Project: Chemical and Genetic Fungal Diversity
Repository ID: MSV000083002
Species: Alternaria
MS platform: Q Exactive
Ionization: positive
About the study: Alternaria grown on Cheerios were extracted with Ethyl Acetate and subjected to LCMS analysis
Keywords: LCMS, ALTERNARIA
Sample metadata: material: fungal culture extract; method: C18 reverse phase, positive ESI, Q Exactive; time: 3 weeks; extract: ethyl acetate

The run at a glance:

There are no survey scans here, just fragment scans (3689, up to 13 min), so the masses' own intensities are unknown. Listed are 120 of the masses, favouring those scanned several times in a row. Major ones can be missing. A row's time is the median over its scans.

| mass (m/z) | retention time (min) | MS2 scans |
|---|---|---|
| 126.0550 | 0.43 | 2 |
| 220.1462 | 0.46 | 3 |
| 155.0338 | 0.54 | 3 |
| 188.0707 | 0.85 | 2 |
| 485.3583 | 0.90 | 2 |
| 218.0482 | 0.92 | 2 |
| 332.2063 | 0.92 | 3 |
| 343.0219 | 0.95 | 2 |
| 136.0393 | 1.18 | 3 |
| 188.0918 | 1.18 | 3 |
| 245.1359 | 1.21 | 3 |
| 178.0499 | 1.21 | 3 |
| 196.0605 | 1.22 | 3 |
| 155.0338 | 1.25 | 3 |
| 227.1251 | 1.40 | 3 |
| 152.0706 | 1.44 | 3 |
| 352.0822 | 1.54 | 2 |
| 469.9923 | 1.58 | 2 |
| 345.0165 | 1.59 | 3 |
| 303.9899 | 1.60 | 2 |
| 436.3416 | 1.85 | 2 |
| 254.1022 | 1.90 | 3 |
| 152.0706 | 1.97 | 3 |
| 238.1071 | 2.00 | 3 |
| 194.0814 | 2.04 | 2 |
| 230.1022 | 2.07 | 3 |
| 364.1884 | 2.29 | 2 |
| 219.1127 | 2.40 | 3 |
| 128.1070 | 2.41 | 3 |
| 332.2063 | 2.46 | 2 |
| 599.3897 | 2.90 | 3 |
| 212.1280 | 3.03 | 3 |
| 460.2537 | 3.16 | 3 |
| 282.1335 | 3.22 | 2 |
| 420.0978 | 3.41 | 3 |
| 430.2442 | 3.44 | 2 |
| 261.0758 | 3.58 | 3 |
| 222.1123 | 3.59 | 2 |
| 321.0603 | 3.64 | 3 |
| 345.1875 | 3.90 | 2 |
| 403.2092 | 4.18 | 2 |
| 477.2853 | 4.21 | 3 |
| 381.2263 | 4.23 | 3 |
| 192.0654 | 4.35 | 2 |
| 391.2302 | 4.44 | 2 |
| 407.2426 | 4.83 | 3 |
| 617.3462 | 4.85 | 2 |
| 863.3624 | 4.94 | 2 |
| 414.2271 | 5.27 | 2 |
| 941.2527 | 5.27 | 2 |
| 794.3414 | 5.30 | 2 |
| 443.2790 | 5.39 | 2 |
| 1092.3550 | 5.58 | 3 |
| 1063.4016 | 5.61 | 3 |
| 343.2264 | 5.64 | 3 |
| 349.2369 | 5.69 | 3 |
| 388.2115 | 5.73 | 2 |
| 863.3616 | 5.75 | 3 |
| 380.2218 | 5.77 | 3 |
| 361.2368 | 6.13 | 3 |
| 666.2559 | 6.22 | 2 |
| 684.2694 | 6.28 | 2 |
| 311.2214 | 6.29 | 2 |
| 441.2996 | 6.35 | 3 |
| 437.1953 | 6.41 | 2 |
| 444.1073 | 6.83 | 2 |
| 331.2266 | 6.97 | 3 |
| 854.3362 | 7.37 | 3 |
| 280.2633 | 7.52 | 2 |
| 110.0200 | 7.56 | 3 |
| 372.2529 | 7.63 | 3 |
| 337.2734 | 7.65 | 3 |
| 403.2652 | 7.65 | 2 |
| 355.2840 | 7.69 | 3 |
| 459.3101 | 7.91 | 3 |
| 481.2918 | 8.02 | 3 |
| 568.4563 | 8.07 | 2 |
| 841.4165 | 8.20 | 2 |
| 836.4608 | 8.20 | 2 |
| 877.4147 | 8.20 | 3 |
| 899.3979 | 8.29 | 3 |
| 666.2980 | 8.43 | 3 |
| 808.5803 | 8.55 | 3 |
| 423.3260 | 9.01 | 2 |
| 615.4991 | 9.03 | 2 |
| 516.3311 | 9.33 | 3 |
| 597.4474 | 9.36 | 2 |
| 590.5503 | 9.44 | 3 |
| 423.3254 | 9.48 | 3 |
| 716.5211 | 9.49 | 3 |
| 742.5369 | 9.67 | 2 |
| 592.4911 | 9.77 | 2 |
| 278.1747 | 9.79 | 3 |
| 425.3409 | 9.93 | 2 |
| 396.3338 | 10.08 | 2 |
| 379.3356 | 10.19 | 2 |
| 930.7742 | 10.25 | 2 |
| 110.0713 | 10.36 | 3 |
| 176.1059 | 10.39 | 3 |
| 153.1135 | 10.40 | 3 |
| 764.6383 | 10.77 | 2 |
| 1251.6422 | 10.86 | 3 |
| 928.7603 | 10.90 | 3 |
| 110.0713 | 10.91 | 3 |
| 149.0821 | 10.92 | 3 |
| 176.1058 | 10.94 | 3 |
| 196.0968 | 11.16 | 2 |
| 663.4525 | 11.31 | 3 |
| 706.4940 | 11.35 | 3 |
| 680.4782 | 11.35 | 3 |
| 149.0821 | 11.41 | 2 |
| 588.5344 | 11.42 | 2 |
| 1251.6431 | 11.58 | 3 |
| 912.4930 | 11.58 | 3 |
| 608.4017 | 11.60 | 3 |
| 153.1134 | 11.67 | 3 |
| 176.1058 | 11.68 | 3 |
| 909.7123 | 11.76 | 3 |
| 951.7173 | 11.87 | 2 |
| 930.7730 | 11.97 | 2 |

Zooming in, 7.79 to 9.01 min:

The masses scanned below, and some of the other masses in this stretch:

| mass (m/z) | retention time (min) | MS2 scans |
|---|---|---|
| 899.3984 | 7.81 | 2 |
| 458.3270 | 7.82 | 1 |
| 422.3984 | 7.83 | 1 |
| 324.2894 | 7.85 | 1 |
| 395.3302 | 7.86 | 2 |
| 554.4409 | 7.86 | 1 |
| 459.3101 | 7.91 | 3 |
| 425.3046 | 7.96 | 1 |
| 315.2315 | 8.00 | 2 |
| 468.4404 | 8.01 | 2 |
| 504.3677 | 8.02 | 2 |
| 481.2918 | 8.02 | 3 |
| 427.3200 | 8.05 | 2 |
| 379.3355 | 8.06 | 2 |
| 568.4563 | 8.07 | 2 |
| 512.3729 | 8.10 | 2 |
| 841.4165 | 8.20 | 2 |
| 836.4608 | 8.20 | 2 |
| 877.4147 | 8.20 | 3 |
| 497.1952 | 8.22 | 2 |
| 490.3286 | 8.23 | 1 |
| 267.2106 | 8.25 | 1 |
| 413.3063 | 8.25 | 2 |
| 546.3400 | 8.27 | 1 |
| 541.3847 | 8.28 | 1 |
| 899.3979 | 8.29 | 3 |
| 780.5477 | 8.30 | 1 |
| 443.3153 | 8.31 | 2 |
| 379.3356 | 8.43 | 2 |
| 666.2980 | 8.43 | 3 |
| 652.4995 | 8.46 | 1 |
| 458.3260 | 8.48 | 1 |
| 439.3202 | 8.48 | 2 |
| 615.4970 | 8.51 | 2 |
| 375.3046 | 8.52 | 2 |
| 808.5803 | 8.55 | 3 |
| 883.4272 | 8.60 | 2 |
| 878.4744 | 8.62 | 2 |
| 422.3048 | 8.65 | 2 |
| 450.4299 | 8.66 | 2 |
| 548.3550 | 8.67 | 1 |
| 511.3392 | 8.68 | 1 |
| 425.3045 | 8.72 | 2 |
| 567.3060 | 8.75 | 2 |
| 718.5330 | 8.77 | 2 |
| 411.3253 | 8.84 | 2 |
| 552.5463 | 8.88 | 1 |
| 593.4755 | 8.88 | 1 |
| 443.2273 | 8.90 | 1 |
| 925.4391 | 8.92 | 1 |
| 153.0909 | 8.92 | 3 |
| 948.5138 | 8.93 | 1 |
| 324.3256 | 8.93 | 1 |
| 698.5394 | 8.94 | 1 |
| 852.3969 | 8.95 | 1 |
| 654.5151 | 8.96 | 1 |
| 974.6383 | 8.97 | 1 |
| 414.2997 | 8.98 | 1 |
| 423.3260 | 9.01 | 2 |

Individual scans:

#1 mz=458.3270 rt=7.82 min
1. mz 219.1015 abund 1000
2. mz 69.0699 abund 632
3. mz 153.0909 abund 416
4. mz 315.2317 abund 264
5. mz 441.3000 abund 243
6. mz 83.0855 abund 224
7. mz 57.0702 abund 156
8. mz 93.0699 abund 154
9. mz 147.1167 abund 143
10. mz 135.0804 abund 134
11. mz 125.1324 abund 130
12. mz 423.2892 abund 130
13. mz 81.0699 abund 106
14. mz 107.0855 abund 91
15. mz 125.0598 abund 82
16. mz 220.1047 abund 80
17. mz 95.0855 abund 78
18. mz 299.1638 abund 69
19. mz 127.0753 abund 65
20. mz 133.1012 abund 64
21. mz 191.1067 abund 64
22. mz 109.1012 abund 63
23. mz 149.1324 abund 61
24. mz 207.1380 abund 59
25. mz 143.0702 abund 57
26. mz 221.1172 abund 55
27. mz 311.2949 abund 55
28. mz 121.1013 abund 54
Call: Ion C28H44NO4+, likely [M+NH4]+ of C28H40O4; structure open.
Assigned peaks: 57.0702: C4H9+ | 69.0699: C5H9+ | 81.0699: C6H9+ | 83.0855: C6H11+ | 93.0699: C7H9+ | 95.0855: C7H11+ | 107.0855: C8H11+ | 109.1012: C8H13+ | 121.1013: C9H13+ | 125.0598: C7H9O2+ | 125.1324: C9H17+ | 127.0753: C7H11O2+ | 133.1012: C10H13+ | 135.0804: C9H11O+ | 143.0702: C7H11O3+ | 147.1167: C11H15+ | 149.1324: C11H17+ | 153.0909: C9H13O2+ | 191.1067: C12H15O2+ | 207.1380: C13H19O2+ | 219.1015: C13H15O3+ | 221.1172: C13H17O3+ | 299.1638: C19H23O3+ (C9H21NO lost) | 311.2949: C20H39O2+ (C8H5NO2 lost) | 315.2317: C21H31O2+ (C7H13NO2 lost) | 423.2892: C28H39O3+ (H2O + NH3 lost) | 441.3000: C28H41O4+ (NH3 lost)
Ranked candidates for C28H40O4 [M+NH4]+: (14beta,22e)-9,14-dihydroxyergosta-4,7,22-triene-3,6-dione, CC(C)C(C)C=CC(C)C1CCC2(O)C3=CC(=O)C4=CC(=O)CCC4(C)C3(O)CCC12C, p=0.10 | CC(C)C(C)C=CC(C)C1CC(O)C2C3=CC(=O)OC4=CC(=O)CCC4(C)C3CCC12C (in silico), p=0.03 | something else, p=0.87

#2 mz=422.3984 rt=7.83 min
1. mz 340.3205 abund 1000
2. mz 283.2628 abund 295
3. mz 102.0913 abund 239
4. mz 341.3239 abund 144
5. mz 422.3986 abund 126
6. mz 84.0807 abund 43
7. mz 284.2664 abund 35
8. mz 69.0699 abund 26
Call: Composition C27H52NO2+; not identified further.
Assigned peaks: 84.0807: C5H10N+ | 102.0913: C5H12NO+ | 283.2628: C18H35O2+ (C9H17N lost) | 340.3205: C21H42NO2+ (C6H10 lost) | 422.3986: precursor

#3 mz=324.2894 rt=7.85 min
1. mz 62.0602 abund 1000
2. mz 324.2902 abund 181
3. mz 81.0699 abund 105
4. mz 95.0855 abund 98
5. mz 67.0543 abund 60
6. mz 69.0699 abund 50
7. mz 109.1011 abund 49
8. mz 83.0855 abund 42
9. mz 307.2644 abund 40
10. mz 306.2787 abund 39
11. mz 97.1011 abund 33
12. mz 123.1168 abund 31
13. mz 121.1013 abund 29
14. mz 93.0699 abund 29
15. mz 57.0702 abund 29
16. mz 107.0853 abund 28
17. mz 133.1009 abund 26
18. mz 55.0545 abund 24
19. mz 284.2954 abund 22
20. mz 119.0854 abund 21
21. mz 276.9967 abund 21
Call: [M+H]+ of NAE 18:2, C20H37NO2.
Assigned peaks: 62.0602: C2H8NO+ | 67.0543: C5H7+ | 69.0699: C5H9+ | 81.0699: C6H9+ | 83.0855: C6H11+ | 95.0855: C7H11+ | 109.1011: C8H13+ | 324.2902: precursor

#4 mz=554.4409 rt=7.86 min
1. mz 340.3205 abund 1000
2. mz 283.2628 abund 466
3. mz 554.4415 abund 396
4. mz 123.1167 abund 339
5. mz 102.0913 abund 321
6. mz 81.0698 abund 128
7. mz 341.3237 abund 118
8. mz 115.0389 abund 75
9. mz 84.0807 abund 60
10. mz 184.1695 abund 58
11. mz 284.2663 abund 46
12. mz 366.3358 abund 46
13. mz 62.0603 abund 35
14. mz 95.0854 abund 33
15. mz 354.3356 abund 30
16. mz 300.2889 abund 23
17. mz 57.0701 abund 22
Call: Composition C32H60NO6+; not identified further. Likely class: Fatty Acyls.
Assigned peaks: 81.0698: C6H9+ | 84.0807: C5H10N+ | 102.0913: C5H12NO+ | 115.0389: C5H7O3+ | 123.1167: C9H15+ | 184.1695: C11H22NO+ | 283.2628: C18H35O2+ | 340.3205: C21H42NO2+ | 366.3358: C23H44NO2+ (C9H16O4 lost) | 554.4415: precursor

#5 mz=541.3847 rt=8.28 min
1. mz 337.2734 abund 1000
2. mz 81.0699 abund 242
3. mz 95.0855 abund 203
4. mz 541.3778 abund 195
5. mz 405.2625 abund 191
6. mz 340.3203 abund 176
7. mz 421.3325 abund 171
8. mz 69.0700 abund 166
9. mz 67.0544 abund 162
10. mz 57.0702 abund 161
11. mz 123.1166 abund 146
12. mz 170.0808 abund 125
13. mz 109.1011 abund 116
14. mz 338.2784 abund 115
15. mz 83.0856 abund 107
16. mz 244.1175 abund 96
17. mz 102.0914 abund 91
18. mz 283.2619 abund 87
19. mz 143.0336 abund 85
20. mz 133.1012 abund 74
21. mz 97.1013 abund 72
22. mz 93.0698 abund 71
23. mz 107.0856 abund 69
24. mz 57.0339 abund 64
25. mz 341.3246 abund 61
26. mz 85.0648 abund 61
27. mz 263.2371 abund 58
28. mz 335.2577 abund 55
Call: Ion formula probably C32H54NaO5+. This scan alone may not settle the call.
Assigned peaks: 57.0339: C3H5O+ | 57.0702: C4H9+ | 67.0544: C5H7+ | 69.0700: C5H9+ | 81.0699: C6H9+ | 83.0856: C6H11+ | 85.0648: C5H9O+ | 93.0698: C7H9+ | 95.0855: C7H11+ | 97.1013: C7H13+ | 107.0856: C8H11+ | 109.1011: C8H13+ | 123.1166: C9H15+ | 133.1012: C10H13+ | 143.0336: C6H7O4+ | 263.2371: C18H31O+ | 335.2577: C21H35O3+ | 337.2734: C21H37O3+ | 421.3325: C26H45O4+ (C6H9NaO lost)
Ranked candidates for C32H54O5 [M+Na]+: CC(=O)OC1CC2C3(C)CCC(O)C(C)(C)C3CCC2(C)C2(C)CCC(C3(C)CCC(C(C)(C)O)O3)C12, p=0.22 | CC(=O)OC1CC2C(C3(C)CCC(C(C)(C)O)O3)CCC2(C)C2(C)CCC3C(C)(C)C(O)CCC3(C)C12, p=0.15 | something else, p=0.63

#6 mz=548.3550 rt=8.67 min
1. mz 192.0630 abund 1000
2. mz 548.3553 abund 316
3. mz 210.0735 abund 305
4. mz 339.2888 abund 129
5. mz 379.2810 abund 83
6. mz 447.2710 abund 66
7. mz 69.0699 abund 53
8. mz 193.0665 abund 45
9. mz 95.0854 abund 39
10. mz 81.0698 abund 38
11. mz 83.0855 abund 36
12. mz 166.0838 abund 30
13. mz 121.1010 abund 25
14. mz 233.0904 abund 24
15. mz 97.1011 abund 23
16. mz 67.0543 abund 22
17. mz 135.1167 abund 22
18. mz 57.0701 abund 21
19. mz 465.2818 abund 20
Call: Ion C29H51NNaO7+, likely [M+Na]+ of C29H51NO7; structure open.
Assigned peaks: 69.0699: C5H9+ | 192.0630: C8H11NNaO3+ | 210.0735: C8H13NNaO4+ | 339.2888: C21H39O3+ | 379.2810: C21H40NaO4+ (C8H11NO3 lost) | 447.2710: C24H40NaO6+ (C5H11NO lost) | 548.3553: precursor

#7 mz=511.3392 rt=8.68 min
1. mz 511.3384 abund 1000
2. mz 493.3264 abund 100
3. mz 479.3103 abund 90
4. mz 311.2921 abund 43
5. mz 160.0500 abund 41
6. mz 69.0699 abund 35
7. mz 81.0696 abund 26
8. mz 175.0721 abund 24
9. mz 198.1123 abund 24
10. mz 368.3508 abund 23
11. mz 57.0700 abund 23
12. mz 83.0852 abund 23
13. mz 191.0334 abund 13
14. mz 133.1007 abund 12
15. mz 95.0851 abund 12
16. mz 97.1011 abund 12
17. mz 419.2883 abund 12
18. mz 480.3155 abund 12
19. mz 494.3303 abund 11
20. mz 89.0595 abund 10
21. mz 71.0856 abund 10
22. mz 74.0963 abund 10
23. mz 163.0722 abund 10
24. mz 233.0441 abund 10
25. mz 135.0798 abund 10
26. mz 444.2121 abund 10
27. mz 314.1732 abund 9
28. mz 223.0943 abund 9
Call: Ion C30H48NaO5+, likely [M+Na]+ of C30H48O5; structure open.

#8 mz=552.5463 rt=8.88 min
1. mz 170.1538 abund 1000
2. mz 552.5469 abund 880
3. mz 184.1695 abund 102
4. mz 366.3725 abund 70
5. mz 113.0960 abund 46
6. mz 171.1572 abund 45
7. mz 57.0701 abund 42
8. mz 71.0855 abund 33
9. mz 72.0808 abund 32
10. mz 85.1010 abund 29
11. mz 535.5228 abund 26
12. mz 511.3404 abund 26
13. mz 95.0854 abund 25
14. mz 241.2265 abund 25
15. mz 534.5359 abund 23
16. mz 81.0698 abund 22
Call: Ion C34H70N3O2+, likely [M+H]+ of C34H69N3O2; structure open. Likely class: Fatty Acyls.
Assigned peaks: 57.0701: C4H9+ | 113.0960: C7H13O+ | 170.1538: C10H20NO+ | 184.1695: C11H22NO+ | 366.3725: C24H48NO+ (C10H22N2O lost) | 552.5469: precursor
Ranked candidates for C34H69N3O2 [M+H]+: CCCCCCCCCCCCCCCCCCCC(=O)NCCCCNCCCNC(=O)CCCCCC (in silico), p=0.12 | something else, p=0.88

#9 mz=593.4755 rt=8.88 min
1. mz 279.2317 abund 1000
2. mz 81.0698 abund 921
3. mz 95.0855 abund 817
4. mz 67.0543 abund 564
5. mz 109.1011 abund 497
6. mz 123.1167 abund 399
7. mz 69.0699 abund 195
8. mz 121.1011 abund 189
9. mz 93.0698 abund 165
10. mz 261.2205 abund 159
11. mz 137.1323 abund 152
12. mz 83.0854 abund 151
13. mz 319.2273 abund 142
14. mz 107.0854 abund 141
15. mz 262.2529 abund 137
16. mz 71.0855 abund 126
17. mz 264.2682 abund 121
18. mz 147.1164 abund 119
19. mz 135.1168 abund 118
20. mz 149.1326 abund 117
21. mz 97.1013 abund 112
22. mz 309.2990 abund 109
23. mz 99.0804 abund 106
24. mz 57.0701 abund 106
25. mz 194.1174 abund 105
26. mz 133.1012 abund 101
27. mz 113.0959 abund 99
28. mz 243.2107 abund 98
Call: Composition C36H65O6+; not identified further.
Assigned peaks: 57.0701: C4H9+ | 67.0543: C5H7+ | 69.0699: C5H9+ | 71.0855: C5H11+ | 81.0698: C6H9+ | 83.0854: C6H11+ | 93.0698: C7H9+ | 95.0855: C7H11+ | 97.1013: C7H13+ | 99.0804: C6H11O+ | 107.0854: C8H11+ | 109.1011: C8H13+ | 113.0959: C7H13O+ | 121.1011: C9H13+ | 123.1167: C9H15+ | 133.1012: C10H13+ | 135.1168: C10H15+ | 137.1323: C10H17+ | 147.1164: C11H15+ | 149.1326: C11H17+ | 243.2107: C18H27+ | 261.2205: C18H29O+ | 279.2317: C18H31O2+ | 319.2273: C20H31O3+

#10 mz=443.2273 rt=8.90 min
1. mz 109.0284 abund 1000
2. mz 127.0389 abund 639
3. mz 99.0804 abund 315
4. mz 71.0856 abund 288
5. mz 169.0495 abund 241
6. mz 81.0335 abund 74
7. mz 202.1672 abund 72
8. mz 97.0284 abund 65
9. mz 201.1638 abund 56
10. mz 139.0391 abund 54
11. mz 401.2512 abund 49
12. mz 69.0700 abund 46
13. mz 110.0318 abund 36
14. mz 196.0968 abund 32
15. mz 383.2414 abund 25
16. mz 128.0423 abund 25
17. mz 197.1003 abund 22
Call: Composition C22H35O9+; not identified further.
Assigned peaks: 69.0700: C5H9+ | 71.0856: C5H11+ | 81.0335: C5H5O+ | 97.0284: C5H5O2+ | 99.0804: C6H11O+ | 109.0284: C6H5O2+ | 127.0389: C6H7O3+ | 139.0391: C7H7O3+ | 169.0495: C8H9O4+ | 201.1638: C15H21+

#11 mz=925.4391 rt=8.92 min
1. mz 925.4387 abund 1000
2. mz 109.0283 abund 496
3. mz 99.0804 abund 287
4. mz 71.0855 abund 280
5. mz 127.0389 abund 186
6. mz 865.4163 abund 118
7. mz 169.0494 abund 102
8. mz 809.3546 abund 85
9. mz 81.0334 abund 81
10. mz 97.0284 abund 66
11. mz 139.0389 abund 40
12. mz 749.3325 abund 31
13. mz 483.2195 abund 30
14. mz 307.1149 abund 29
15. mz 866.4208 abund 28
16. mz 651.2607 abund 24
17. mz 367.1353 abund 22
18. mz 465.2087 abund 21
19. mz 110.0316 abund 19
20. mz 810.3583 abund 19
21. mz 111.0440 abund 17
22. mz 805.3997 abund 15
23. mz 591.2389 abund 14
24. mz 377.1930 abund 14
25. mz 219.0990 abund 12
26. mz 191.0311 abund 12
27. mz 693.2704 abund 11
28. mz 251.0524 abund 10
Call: Ion C44H70NaO19+, likely [M+Na]+ of C44H70O19; structure open.
Assigned peaks: 71.0855: C5H11+ | 81.0334: C5H5O+ | 97.0284: C5H5O2+ | 99.0804: C6H11O+ | 109.0283: C6H5O2+ | 127.0389: C6H7O3+ | 139.0389: C7H7O3+ | 169.0494: C8H9O4+ | 307.1149: C14H20NaO6+ | 367.1353: C16H24NaO8+ | 465.2087: C22H34NaO9+ | 483.2195: C22H36NaO10+ | 651.2607: C30H44NaO14+ | 749.3325: C36H54NaO15+ (C8H16O4 lost) | 809.3546: C38H58NaO17+ (C6H12O2 lost) | 865.4163: C42H66NaO17+ (C2H4O2 lost) | 925.4387: precursor

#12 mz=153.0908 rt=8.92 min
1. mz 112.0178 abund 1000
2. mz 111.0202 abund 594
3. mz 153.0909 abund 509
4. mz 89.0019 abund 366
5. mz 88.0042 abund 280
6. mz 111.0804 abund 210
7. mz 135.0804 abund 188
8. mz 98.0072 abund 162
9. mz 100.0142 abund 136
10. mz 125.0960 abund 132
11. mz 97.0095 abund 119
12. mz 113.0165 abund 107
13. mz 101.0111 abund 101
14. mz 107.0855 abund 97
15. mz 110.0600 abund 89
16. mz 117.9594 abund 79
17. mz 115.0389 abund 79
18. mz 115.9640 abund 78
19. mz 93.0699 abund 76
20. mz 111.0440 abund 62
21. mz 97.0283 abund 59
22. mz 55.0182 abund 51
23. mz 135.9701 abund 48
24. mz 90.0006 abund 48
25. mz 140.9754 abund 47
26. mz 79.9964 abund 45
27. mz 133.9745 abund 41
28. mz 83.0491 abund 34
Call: Composition C9H13O2+; not identified further. This scan alone may not settle the call. Much of the strong signal is not assigned to this ion.

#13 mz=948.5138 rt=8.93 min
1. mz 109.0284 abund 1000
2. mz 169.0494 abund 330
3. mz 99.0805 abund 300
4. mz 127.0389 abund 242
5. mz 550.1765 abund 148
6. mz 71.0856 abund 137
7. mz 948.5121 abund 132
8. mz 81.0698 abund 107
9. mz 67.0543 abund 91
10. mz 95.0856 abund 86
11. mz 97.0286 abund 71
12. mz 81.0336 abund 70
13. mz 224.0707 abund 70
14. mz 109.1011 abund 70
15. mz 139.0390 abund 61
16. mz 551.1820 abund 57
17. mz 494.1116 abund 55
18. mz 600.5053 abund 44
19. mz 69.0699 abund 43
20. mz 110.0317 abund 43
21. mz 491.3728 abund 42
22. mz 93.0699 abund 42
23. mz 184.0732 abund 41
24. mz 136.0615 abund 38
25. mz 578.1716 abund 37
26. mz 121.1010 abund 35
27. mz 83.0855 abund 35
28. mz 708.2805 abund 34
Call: Ion formula probably C46H78NO19+.
Assigned peaks: 67.0543: C5H7+ | 69.0699: C5H9+ | 71.0856: C5H11+ | 81.0336: C5H5O+ | 81.0698: C6H9+ | 93.0699: C7H9+ | 95.0856: C7H11+ | 97.0286: C5H5O2+ | 99.0805: C6H11O+ | 109.0284: C6H5O2+ | 109.1011: C8H13+ | 127.0389: C6H7O3+ | 139.0390: C7H7O3+ | 169.0494: C8H9O4+ | 224.0707: C14H10NO2+ | 491.3728: C30H51O5+ | 550.1765: C22H32NO15+ | 948.5121: precursor

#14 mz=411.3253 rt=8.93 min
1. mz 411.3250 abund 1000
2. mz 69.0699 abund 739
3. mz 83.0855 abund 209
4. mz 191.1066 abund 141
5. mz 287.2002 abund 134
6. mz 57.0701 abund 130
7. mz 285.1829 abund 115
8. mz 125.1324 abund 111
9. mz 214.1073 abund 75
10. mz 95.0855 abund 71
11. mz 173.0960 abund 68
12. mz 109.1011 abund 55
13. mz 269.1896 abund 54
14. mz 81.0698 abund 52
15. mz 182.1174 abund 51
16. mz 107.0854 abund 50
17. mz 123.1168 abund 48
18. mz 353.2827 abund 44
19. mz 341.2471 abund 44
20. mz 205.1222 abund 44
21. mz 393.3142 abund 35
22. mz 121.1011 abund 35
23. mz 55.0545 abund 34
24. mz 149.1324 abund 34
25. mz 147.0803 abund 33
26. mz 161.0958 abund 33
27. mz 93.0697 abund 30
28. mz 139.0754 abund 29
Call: Ion C28H43O2+, likely [M+H]+ of C28H42O2; structure open. Likely class: Steroids and steroid derivatives.
Assigned peaks: 55.0545: C4H7+ | 57.0701: C4H9+ | 69.0699: C5H9+ | 81.0698: C6H9+ | 83.0855: C6H11+ | 93.0697: C7H9+ | 95.0855: C7H11+ | 107.0854: C8H11+ | 109.1011: C8H13+ | 121.1011: C9H13+ | 123.1168: C9H15+ | 125.1324: C9H17+ | 147.0803: C10H11O+ | 149.1324: C11H17+ | 161.0958: C11H13O+ | 173.0960: C12H13O+ | 191.1066: C12H15O2+ | 205.1222: C13H17O2+ | 269.1896: C19H25O+ (C9H18O lost) | 287.2002: C19H27O2+ (C9H16 lost) | 341.2471: C23H33O2+ (C5H10 lost) | 353.2827: C25H37O+ (C3H6O lost) | 393.3142: C28H41O+ (H2O lost) | 411.3250: precursor
Ranked candidates for C28H42O2 [M+H]+: cyathisterone, CC(C)C(C)C=CC(C)C1CCC2C3=CC(=O)C4CC(=O)CCC4(C)C3CCC21C, p=0.08 | CC(C)C(C)C=CC(C)C1CCC2C3=CC=C4CC(O)CCC4(C)C3C(=O)CC21C, p=0.04 | something else, p=0.88

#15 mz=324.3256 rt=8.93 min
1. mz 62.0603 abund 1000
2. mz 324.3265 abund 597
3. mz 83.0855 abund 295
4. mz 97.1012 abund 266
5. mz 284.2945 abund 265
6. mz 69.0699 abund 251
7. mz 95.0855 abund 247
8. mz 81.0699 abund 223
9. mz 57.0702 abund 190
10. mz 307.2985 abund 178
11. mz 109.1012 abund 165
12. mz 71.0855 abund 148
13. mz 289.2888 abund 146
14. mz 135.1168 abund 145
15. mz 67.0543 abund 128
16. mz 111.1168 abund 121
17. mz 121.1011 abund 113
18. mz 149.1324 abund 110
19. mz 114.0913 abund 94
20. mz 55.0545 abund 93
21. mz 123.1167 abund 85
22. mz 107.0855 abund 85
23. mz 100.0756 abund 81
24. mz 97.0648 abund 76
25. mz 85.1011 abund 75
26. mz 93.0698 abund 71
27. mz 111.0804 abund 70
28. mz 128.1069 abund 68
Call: Composition C21H42NO+; not identified further.
Assigned peaks: 55.0545: C4H7+ | 57.0702: C4H9+ | 62.0603: C2H8NO+ | 67.0543: C5H7+ | 69.0699: C5H9+ | 71.0855: C5H11+ | 81.0699: C6H9+ | 83.0855: C6H11+ | 85.1011: C6H13+ | 93.0698: C7H9+ | 95.0855: C7H11+ | 97.0648: C6H9O+ | 97.1012: C7H13+ | 100.0756: C5H10NO+ | 107.0855: C8H11+ | 109.1012: C8H13+ | 111.0804: C7H11O+ | 111.1168: C8H15+ | 114.0913: C6H12NO+ | 121.1011: C9H13+ | 123.1167: C9H15+ | 128.1069: C7H14NO+ (C14H28 lost) | 135.1168: C10H15+ | 149.1324: C11H17+ | 284.2945: C18H38NO+ (C3H4 lost) | 289.2888: C21H37+ (H2O + NH3 lost) | 307.2985: C21H39O+ (NH3 lost) | 324.3265: precursor

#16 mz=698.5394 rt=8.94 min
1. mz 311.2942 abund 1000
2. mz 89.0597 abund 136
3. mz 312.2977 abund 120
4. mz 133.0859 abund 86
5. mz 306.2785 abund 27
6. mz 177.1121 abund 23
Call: Likely CCCCCCCCCCCCCCCCCC(=O)OCCOCCOCCOCCOCCOCCOCCOCCOCCO or a close isomer (C36H72O11, [M+NH4]+). Likely class: Fatty Acyls.
Assigned peaks: 89.0597: C4H9O2+ | 133.0859: C6H13O3+ | 311.2942: C20H39O2+

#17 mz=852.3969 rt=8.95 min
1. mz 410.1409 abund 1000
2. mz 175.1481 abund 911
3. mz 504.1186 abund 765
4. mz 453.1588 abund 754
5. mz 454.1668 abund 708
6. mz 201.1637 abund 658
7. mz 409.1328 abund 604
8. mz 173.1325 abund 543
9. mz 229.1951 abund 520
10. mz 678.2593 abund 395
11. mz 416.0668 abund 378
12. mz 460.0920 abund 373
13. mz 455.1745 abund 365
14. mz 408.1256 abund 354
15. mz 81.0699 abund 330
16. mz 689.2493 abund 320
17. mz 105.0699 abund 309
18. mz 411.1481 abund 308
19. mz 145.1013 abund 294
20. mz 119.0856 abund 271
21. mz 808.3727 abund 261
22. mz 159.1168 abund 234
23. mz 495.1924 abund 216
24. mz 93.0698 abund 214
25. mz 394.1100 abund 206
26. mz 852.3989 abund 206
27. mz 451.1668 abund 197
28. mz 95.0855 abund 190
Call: By mass alone: 173.1325 C13H17+, 159.1168 C12H15+, 145.1013 C11H13+, 119.0856 C9H11+, 105.0699 C8H9+, 95.0855 C7H11+, 93.0698 C7H9+, 81.0699 C6H9+. Formula: undetermined. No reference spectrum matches.

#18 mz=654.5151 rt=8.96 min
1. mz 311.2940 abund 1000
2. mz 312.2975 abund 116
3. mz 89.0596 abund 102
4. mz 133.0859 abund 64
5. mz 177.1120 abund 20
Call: Likely CCCCCCCCCCCCCCCCCC(=O)OCCOCCOCCOCCOCCOCCOCCOCCO or a close isomer (C34H68O10, [M+NH4]+). Likely class: Fatty Acyls.
Assigned peaks: 311.2940: C20H39O2+

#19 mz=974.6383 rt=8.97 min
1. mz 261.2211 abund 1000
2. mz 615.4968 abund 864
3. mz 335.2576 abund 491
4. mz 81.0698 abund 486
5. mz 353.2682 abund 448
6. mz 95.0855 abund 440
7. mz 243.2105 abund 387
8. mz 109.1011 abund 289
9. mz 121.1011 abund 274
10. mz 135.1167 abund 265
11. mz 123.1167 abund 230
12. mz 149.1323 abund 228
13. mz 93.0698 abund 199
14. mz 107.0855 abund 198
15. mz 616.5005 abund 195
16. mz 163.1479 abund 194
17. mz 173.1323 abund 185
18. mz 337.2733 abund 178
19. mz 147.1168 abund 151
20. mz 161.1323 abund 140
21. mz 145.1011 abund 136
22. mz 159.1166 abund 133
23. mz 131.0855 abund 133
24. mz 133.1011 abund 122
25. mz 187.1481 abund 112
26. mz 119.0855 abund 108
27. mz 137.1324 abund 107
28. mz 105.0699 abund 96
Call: By mass alone: 173.1323 C13H17+, 163.1479 C12H19+, 161.1323 C12H17+, 159.1166 C12H15+, 149.1323 C11H17+, 147.1168 C11H15+, 145.1011 C11H13+, 137.1324 C10H17+, 135.1167 C10H15+, 133.1011 C10H13+, 131.0855 C10H11+, 123.1167 C9H15+, 121.1011 C9H13+, 119.0855 C9H11+, 109.1011 C8H13+, 107.0855 C8H11+, 105.0699 C8H9+, 95.0855 C7H11+, 93.0698 C7H9+, 81.0698 C6H9+. Formula: undetermined. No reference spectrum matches.

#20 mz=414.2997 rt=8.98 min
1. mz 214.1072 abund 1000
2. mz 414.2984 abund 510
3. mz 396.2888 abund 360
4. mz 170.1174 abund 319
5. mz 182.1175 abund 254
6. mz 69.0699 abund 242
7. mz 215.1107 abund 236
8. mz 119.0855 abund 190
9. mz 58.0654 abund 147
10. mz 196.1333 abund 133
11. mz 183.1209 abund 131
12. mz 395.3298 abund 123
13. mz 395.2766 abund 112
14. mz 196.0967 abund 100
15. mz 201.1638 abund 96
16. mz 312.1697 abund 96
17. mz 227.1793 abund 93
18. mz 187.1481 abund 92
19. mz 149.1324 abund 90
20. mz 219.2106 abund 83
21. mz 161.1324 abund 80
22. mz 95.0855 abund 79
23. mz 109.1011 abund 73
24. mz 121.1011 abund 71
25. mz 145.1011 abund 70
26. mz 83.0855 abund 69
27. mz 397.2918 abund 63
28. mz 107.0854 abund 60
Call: Ion C26H40NO3+, likely [M+H]+ of C26H39NO3; structure open.
Assigned peaks: 58.0654: C3H8N+ | 69.0699: C5H9+ | 83.0855: C6H11+ | 95.0855: C7H11+ | 107.0854: C8H11+ | 109.1011: C8H13+ | 119.0855: C9H11+ | 121.1011: C9H13+ | 145.1011: C11H13+ | 149.1324: C11H17+ | 161.1324: C12H17+ | 170.1174: C9H16NO2+ | 182.1175: C10H16NO2+ | 187.1481: C14H19+ | 196.0967: C10H14NO3+ | 196.1333: C11H18NO2+ | 201.1638: C15H21+ | 219.2106: C16H27+ (C10H13NO3 lost) | 227.1793: C17H23+ (C9H17NO3 lost) | 396.2888: C26H38NO2+ (H2O lost) | 414.2984: precursor
Ranked candidates for C26H39NO3 [M+H]+: CC=C(C)C1C=CC2CC(C)CC(C)C2C1C(O)=C1C(=O)C(C(C)CC)N(C)C1=O, p=0.28 | Trichobotrysin E, CC=C(C)C1C(C)=CC2CCCC(C)C2C1C(O)=C1C(=O)C(C(C)CC)N(C)C1=O, p=0.17 | something else, p=0.55

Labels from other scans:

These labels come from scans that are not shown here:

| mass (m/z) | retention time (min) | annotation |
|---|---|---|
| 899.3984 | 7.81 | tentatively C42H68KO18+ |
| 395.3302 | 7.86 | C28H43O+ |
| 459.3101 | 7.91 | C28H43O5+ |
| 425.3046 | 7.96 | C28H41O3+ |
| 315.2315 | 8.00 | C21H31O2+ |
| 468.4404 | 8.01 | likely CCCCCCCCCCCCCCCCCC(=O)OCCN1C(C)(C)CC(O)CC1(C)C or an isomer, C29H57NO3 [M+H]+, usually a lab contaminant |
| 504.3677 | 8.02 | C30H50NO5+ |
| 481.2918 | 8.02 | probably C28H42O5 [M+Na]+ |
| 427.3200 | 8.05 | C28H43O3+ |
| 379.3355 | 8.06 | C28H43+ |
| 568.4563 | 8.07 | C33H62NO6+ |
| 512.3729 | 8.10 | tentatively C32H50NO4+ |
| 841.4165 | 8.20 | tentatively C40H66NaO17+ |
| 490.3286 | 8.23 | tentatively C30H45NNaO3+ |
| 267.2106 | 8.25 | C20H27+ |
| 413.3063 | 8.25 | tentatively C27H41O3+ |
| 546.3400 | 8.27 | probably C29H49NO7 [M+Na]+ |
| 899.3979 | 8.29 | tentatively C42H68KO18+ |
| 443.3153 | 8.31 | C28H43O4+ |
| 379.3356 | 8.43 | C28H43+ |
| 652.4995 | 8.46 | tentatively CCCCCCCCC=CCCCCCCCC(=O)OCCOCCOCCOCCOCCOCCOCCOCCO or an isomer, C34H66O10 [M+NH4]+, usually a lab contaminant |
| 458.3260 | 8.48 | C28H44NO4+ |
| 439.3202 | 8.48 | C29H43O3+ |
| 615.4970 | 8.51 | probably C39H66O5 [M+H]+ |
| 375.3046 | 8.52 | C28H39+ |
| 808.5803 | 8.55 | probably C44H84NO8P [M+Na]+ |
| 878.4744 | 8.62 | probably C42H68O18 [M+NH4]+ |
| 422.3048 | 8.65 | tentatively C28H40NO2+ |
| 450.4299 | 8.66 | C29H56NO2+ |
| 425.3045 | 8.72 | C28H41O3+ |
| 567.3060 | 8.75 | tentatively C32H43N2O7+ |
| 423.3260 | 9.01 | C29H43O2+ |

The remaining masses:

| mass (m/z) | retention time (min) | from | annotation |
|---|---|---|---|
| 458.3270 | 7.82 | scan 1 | probably C28H40O4 [M+NH4]+ |
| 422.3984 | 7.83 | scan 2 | C27H52NO2+ |
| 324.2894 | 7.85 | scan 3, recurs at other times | NAE 18:2, C20H37NO2 [M+H]+ (perhaps background, or a peak's tail) |
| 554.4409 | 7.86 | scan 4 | C32H60NO6+ |
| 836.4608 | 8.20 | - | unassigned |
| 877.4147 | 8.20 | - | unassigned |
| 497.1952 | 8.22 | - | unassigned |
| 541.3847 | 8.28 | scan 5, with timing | tentatively C32H54NaO5+, though it may just be [M+NH4]+ of the molecule that gives 546.3400 (C29H49NO7) |
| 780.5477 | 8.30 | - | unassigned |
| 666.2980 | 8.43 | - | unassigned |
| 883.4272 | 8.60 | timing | probably [M+Na]+ of the molecule that gives 878.4744 (C42H68O18) |
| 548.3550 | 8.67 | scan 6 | probably C29H51NO7 [M+Na]+ |
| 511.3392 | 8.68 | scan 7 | probably C30H48O5 [M+Na]+ |
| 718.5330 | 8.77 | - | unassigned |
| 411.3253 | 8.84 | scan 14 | probably C28H42O2 [M+H]+ |
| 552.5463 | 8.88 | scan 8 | probably C34H69N3O2 [M+H]+ |
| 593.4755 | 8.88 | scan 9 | C36H65O6+ |
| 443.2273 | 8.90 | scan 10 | C22H35O9+ |
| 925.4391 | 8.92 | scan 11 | probably C44H70O19 [M+Na]+ |
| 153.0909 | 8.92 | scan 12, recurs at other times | probably C9H13O2+ (the spectrum may be mixed) (perhaps background, or a peak's tail) |
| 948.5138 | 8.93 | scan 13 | tentatively C46H78NO19+ |
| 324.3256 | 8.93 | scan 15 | C21H42NO+ |
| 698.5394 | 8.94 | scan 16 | likely CCCCCCCCCCCCCCCCCC(=O)OCCOCCOCCOCCOCCOCCOCCOCCOCCO or an isomer, C36H72O11 [M+NH4]+, usually a lab contaminant |
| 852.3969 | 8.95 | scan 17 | unassigned |
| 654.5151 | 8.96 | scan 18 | likely CCCCCCCCCCCCCCCCCC(=O)OCCOCCOCCOCCOCCOCCOCCOCCO or an isomer, C34H68O10 [M+NH4]+, usually a lab contaminant |
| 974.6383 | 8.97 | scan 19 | unassigned |
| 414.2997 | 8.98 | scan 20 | probably C26H39NO3 [M+H]+ |

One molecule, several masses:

- At 8.62 min, 2 masses probably come from one molecule, C42H68O18: 878.4744 [M+NH4]+ and 883.4272 [M+Na]+.